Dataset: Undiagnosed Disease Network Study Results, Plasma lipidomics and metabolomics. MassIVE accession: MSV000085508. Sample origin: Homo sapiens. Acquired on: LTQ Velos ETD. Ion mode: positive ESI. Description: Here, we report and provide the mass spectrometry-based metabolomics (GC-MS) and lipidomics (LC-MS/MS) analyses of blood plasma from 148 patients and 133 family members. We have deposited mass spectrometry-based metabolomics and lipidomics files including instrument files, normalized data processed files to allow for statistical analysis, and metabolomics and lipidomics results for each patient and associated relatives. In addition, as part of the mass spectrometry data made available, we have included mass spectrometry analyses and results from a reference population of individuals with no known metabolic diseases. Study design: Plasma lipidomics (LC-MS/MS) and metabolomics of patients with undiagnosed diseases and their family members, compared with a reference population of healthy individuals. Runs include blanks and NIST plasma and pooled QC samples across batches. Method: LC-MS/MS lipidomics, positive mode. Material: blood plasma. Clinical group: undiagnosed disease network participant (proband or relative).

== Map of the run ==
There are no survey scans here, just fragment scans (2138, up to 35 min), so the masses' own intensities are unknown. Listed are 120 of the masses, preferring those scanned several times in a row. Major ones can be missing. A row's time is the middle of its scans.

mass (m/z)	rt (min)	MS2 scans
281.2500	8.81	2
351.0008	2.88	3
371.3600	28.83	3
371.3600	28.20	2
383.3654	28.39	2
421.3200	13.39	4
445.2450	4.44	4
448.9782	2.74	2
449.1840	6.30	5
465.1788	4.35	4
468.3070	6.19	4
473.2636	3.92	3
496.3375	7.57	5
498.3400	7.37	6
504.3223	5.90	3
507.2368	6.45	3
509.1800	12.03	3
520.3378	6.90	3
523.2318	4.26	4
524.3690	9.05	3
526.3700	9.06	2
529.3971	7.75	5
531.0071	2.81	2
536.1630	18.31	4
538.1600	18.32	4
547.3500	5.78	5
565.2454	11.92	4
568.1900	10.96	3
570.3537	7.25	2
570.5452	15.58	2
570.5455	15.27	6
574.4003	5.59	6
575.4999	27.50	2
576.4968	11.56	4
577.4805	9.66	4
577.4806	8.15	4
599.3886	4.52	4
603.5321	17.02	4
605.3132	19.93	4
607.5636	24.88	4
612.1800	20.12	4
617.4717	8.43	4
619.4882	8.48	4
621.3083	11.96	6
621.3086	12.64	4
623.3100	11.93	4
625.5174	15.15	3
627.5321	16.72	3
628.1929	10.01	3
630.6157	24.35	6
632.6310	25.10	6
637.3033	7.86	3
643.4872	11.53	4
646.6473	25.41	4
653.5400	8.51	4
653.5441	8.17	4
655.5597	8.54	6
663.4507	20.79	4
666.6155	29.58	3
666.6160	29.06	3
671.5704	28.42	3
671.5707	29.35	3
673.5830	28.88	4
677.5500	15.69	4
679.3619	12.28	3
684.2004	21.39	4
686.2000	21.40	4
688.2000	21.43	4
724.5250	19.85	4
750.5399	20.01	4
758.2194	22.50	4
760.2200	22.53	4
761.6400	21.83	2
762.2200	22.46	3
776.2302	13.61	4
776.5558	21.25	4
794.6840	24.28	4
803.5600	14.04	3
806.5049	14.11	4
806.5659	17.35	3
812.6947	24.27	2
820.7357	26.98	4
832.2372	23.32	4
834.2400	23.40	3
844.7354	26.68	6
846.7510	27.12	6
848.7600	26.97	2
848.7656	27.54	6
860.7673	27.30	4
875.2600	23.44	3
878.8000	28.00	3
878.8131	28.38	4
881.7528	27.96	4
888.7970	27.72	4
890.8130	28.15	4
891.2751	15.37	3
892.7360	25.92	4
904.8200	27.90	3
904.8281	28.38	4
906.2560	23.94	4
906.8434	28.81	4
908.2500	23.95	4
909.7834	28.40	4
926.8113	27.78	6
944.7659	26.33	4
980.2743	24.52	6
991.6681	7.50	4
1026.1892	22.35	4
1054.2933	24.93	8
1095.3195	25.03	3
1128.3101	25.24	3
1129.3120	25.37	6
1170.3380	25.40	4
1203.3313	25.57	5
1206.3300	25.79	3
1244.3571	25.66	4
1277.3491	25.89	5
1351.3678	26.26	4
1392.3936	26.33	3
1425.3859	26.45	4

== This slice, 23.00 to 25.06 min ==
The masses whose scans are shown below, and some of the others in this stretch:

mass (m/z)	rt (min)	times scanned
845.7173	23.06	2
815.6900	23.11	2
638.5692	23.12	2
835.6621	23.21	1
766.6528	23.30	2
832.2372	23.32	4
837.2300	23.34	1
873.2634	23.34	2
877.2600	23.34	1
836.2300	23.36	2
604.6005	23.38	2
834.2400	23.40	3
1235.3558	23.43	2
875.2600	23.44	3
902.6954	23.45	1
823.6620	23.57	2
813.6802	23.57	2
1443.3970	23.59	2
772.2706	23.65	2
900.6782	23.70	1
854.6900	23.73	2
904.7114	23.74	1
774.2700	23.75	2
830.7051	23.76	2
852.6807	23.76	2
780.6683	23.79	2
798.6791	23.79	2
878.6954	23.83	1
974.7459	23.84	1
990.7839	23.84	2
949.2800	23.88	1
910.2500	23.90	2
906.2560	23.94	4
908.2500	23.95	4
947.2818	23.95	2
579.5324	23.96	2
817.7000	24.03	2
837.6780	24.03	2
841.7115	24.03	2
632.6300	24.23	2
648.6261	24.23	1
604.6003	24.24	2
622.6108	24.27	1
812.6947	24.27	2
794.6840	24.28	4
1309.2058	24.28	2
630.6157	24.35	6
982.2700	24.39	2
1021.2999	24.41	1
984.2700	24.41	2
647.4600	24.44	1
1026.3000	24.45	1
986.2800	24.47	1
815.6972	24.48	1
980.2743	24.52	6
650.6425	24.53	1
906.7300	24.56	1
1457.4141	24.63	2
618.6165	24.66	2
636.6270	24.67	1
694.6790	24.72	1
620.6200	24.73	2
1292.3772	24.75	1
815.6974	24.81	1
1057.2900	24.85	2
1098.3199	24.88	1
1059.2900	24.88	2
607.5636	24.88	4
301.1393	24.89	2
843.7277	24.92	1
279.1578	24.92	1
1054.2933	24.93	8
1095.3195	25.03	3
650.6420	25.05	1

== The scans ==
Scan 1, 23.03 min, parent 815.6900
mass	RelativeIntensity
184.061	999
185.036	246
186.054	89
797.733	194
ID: Best ion formula, uncertain: C47H94N2O6P+. What was isolated is the M+2 isotope of that ion.

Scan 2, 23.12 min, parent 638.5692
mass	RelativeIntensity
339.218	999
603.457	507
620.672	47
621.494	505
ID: Ion formula C39H76NO5+; adduct and structure open. This scan alone may not settle the call. Much of the strong signal is not assigned to this ion.

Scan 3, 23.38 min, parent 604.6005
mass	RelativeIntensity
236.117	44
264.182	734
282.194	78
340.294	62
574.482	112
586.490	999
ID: Ion formula C40H78NO2+; adduct and structure open. This scan alone may not settle the call. Much of the strong signal is not assigned to this ion.

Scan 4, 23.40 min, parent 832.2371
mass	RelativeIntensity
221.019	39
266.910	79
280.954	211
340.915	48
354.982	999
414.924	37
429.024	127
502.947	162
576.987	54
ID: Reads as siloxane background ion. This scan alone may not settle the call.

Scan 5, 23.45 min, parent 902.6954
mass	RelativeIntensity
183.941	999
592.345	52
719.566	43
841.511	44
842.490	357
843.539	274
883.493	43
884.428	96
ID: Best ion formula, uncertain: C54H97NO7P+. This scan alone may not settle the call. Much of the strong signal is not assigned to this ion.

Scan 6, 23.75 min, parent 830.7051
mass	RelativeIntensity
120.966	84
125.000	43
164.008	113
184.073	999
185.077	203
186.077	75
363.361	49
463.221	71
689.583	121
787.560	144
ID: Best ion formula, uncertain: C47H97N3O6P+. This ion alone may not settle the call.
Fragment ions:
689.583: C40H82O6P+
363.361: C25H47O+
184.073: C5H15NO4P+
125.000: C2H6O4P+

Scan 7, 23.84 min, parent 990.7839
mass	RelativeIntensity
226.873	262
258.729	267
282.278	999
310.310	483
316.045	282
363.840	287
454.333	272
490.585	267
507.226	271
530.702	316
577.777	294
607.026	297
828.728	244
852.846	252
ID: Best ion formula, uncertain: C59H109NO8P+.

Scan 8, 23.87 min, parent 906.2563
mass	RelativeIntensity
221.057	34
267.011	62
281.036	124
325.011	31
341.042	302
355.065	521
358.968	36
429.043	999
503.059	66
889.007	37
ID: Reads as siloxane background ion. This scan alone may not settle the call.

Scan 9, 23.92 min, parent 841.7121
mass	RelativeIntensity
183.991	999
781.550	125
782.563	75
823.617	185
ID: Likely the lipid SM 44:2;O2 (C49H97N2O6P, [M+H]+). This scan alone may not settle the call.
Fragment ions:
183.991: C7H5O4P+•

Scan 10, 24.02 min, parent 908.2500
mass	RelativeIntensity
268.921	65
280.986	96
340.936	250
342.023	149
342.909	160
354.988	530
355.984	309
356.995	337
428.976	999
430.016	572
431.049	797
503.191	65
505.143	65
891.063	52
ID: Reads as siloxane background ion. This scan alone may not settle the call.

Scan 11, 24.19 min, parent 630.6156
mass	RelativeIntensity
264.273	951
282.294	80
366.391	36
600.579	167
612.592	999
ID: Best ion formula, uncertain: C42H80NO2+. This ion alone may not settle the call. Much of the strong signal is not assigned to this ion.

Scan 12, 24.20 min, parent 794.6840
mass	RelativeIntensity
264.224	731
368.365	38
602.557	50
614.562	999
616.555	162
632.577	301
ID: Ion formula C48H92NO7+; adduct and structure open. This scan alone may not settle the call.

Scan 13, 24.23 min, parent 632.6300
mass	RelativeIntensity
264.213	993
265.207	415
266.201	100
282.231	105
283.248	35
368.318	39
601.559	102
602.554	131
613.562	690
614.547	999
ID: Ion formula C42H82NO2+; adduct and structure open. This scan alone may not settle the call. Much of the strong signal is not assigned to this ion.

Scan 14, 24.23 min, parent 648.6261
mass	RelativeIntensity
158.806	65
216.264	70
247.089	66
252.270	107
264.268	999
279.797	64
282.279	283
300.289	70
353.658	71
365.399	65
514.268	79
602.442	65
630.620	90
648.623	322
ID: [M+H]+ of Cer 18:1;O2/24:1, C42H81NO3 (rule-based lipid annotation).
Fragment ions:
648.623: C42H82NO3+ (precursor)
630.620: C42H80NO2+
300.289: C18H38NO2+
282.279: C18H36NO+
264.268: C18H34N+
252.270: C17H34N+

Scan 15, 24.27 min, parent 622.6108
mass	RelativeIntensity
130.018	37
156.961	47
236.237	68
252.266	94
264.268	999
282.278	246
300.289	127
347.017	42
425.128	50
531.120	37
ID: [M+H]+ of Cer 18:1;O2/22:0, C40H79NO3 (rule-based lipid annotation).
Fragment ions:
300.289: C18H38NO2+
282.278: C18H36NO+
264.268: C18H34N+
236.237: C16H30N+

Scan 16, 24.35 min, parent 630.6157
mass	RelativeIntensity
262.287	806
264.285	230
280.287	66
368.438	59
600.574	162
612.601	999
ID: Best ion formula, uncertain: C42H80NO2+. This scan alone may not settle the call.

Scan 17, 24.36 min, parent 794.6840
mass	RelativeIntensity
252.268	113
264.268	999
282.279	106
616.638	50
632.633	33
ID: Ion C48H92NO7+, likely [M+H-H2O]+ of C48H93NO8; structure open. Likely class: Sphingolipids.
Fragment ions:
616.638: C42H82NO+
282.279: C18H36NO+
264.268: C18H34N+
252.268: C17H34N+

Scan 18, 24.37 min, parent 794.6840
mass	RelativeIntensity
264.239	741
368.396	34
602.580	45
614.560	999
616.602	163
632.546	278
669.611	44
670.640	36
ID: Ion C48H92NO7+, likely [M+H-H2O]+ of C48H93NO8; structure open. Likely class: Sphingolipids. This scan alone may not settle the call.
Fragment ions:
632.546: C36H74NO7+
616.602: C41H78NO2+
614.560: C41H74O3+•

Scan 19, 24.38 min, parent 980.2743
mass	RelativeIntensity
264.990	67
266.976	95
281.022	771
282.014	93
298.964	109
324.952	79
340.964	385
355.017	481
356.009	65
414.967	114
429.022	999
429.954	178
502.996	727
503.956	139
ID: Reads as siloxane background ion. This scan alone may not settle the call.

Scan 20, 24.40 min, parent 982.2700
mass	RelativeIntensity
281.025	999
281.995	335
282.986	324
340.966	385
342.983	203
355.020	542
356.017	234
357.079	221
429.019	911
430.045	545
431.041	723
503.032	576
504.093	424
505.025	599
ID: Reads as siloxane background ion. This scan alone may not settle the call.

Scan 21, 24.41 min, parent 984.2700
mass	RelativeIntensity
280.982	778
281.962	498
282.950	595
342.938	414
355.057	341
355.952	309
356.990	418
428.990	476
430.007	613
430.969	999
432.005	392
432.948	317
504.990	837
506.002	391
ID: Reads as siloxane background ion. This scan alone may not settle the call.

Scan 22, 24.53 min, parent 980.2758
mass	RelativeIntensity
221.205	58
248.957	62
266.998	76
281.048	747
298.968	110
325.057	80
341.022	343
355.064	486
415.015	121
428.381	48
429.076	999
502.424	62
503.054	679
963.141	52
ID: Reads as siloxane background ion. This scan alone may not settle the call.

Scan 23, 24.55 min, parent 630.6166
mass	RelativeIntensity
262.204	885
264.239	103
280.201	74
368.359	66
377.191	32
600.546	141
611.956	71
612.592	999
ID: Best ion formula, uncertain: C42H80NO2+. This scan alone may not settle the call. Much of the strong signal is not assigned to this ion.

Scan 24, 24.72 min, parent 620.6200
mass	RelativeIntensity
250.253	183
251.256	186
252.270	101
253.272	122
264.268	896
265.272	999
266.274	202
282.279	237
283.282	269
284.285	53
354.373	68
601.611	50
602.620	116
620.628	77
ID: Best ion formula, uncertain: C41H80NO2+. What was isolated is the M+2 isotope of that ion.

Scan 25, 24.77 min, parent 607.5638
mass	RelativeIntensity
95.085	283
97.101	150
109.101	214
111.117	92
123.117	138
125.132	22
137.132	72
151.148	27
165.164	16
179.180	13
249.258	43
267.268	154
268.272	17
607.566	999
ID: Ion formula C39H75O4+; adduct and structure open. Likely class: Glycerolipids.
Fragment ions:
607.566: C39H75O4+ (precursor)
267.268: C18H35O+
249.258: C18H33+
179.180: C13H23+
165.164: C12H21+
151.148: C11H19+
137.132: C10H17+
125.132: C9H17+
123.117: C9H15+
111.117: C8H15+
109.101: C8H13+
97.101: C7H13+
95.085: C7H11+

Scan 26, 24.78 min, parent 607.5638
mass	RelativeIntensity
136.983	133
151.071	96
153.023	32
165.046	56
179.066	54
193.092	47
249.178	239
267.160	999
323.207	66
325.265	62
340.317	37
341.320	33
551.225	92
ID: Ion formula C39H75O4+; adduct and structure open. This scan alone may not settle the call.

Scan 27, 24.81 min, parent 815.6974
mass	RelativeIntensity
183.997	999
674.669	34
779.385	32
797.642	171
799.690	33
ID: Best ion formula, uncertain: C47H96N2O6P+. Much of the strong signal is not assigned to this ion.

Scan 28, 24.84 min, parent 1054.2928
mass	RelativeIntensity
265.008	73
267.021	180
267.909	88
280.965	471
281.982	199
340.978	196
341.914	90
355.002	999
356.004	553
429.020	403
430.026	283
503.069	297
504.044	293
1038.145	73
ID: Reads as siloxane background ion. This scan alone may not settle the call.

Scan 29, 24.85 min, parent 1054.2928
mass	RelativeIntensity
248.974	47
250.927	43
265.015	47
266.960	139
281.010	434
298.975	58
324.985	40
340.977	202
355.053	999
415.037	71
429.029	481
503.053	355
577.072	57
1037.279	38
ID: Reads as siloxane background ion. This scan alone may not settle the call.

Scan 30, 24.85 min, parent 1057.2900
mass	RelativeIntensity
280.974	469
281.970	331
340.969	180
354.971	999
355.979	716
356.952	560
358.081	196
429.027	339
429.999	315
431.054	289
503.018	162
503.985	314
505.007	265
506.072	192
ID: Reads as siloxane background ion. This scan alone may not settle the call.

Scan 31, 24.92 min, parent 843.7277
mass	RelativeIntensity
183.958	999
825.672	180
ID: Best ion formula, uncertain: C49H100N2O6P+. This scan alone may not settle the call. Much of the strong signal is not assigned to this ion.

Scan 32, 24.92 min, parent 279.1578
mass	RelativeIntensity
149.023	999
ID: Ion C16H23O4+, likely [M+H]+ of C16H22O4; structure open. Likely class: Benzene and substituted derivatives.
Possible structures for C16H22O4 [M+H]+ (probability):
Diisobutyl phthalate, CC(C)COC(=O)c1ccccc1C(=O)OCC(C)C: 0.29
Dibutyl phthalate, CCCCOC(=O)c1ccccc1C(=O)OCCCC: 0.08
Octyl hydrogen phthalate, CCCCCCCCOC(=O)c1ccccc1C(=O)O: 0.07
not listed: 0.56
Fragment ions:
149.023: C8H5O3+

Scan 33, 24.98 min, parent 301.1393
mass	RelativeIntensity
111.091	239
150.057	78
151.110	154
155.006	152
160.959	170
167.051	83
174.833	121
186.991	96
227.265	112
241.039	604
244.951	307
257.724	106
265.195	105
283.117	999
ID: Ion formula C16H22NaO4+; adduct and structure open. This ion alone may not settle the call.

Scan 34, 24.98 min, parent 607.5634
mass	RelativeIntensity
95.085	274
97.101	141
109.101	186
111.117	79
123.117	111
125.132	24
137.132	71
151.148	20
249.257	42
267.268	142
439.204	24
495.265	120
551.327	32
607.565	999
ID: Ion formula C39H75O4+; adduct and structure open. Likely class: Glycerolipids.
Fragment ions:
607.565: C39H75O4+ (precursor)
267.268: C18H35O+
249.257: C18H33+
151.148: C11H19+
137.132: C10H17+
125.132: C9H17+
123.117: C9H15+
111.117: C8H15+
109.101: C8H13+
97.101: C7H13+
95.085: C7H11+

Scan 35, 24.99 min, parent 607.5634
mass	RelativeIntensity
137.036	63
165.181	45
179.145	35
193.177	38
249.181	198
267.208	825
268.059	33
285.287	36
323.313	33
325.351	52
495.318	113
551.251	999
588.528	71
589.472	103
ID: Best ion formula, uncertain: C39H75O4+. This scan alone may not settle the call.

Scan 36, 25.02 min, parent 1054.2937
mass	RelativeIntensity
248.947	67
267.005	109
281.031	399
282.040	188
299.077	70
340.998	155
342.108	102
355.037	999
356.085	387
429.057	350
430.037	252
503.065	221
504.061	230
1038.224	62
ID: Reads as siloxane background ion. This scan alone may not settle the call.

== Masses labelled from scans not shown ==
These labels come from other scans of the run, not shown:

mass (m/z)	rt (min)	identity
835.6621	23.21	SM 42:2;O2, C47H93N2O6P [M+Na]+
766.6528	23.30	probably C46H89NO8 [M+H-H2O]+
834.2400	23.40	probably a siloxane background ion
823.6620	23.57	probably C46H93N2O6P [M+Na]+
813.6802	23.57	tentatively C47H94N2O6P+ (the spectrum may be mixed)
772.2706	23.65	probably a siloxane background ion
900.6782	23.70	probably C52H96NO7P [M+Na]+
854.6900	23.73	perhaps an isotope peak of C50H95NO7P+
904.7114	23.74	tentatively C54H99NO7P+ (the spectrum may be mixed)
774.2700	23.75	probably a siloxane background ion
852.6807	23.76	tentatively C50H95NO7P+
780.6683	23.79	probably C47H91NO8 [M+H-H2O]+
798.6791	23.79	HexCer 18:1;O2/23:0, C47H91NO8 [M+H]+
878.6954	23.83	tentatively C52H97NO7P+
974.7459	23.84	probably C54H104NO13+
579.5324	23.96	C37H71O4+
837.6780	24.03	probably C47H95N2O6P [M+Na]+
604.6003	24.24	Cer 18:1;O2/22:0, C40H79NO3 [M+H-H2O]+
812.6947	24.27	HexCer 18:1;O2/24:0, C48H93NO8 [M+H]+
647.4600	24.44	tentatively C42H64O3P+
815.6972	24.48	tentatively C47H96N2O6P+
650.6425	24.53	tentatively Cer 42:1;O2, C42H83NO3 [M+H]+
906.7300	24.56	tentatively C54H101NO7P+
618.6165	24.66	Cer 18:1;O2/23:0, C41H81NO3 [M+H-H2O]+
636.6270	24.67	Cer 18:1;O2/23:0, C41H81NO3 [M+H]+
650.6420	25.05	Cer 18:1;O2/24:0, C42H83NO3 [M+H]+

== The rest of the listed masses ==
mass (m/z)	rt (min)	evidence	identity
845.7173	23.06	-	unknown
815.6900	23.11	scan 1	perhaps an isotope peak of C47H94N2O6P+
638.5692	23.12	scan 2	probably C39H76NO5+ (the spectrum may be mixed)
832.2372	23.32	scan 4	probably a siloxane background ion
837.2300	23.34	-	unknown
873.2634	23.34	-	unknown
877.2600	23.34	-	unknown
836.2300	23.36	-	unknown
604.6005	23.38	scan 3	probably C40H78NO2+ (the spectrum may be mixed)
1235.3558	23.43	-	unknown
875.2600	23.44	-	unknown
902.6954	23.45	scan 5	tentatively C54H97NO7P+ (the spectrum may be mixed)
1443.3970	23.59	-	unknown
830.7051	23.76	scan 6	tentatively C47H97N3O6P+
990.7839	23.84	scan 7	tentatively C59H109NO8P+
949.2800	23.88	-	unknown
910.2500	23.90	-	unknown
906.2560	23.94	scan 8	probably a siloxane background ion
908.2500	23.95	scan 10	probably a siloxane background ion
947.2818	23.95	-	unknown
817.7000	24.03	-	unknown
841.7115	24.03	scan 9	likely SM 44:2;O2, C49H97N2O6P [M+H]+
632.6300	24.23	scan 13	probably C42H82NO2+ (the spectrum may be mixed)
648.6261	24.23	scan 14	Cer 18:1;O2/24:1, C42H81NO3 [M+H]+
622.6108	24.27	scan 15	Cer 18:1;O2/22:0, C40H79NO3 [M+H]+
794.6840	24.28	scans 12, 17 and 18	probably C48H93NO8 [M+H-H2O]+
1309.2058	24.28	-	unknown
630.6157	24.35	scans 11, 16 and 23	tentatively C42H80NO2+ (the spectrum may be mixed)
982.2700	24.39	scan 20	probably a siloxane background ion
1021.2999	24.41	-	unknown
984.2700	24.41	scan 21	probably a siloxane background ion
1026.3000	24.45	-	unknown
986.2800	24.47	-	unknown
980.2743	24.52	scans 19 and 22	probably a siloxane background ion
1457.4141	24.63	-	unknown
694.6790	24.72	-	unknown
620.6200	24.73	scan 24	perhaps an isotope peak of C41H80NO2+
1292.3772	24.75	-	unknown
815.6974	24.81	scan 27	tentatively C47H96N2O6P+ (the spectrum may be mixed)
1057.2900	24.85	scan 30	probably a siloxane background ion
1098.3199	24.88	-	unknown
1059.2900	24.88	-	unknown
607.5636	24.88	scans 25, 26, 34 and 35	C39H75O4+
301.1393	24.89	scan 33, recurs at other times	probably C16H22NaO4+ (perhaps background, or a peak's tail)
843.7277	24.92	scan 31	tentatively C49H100N2O6P+ (the spectrum may be mixed)
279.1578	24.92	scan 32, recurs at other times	probably C16H22O4 [M+H]+ (perhaps background, or a peak's tail)
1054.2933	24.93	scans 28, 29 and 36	probably a siloxane background ion
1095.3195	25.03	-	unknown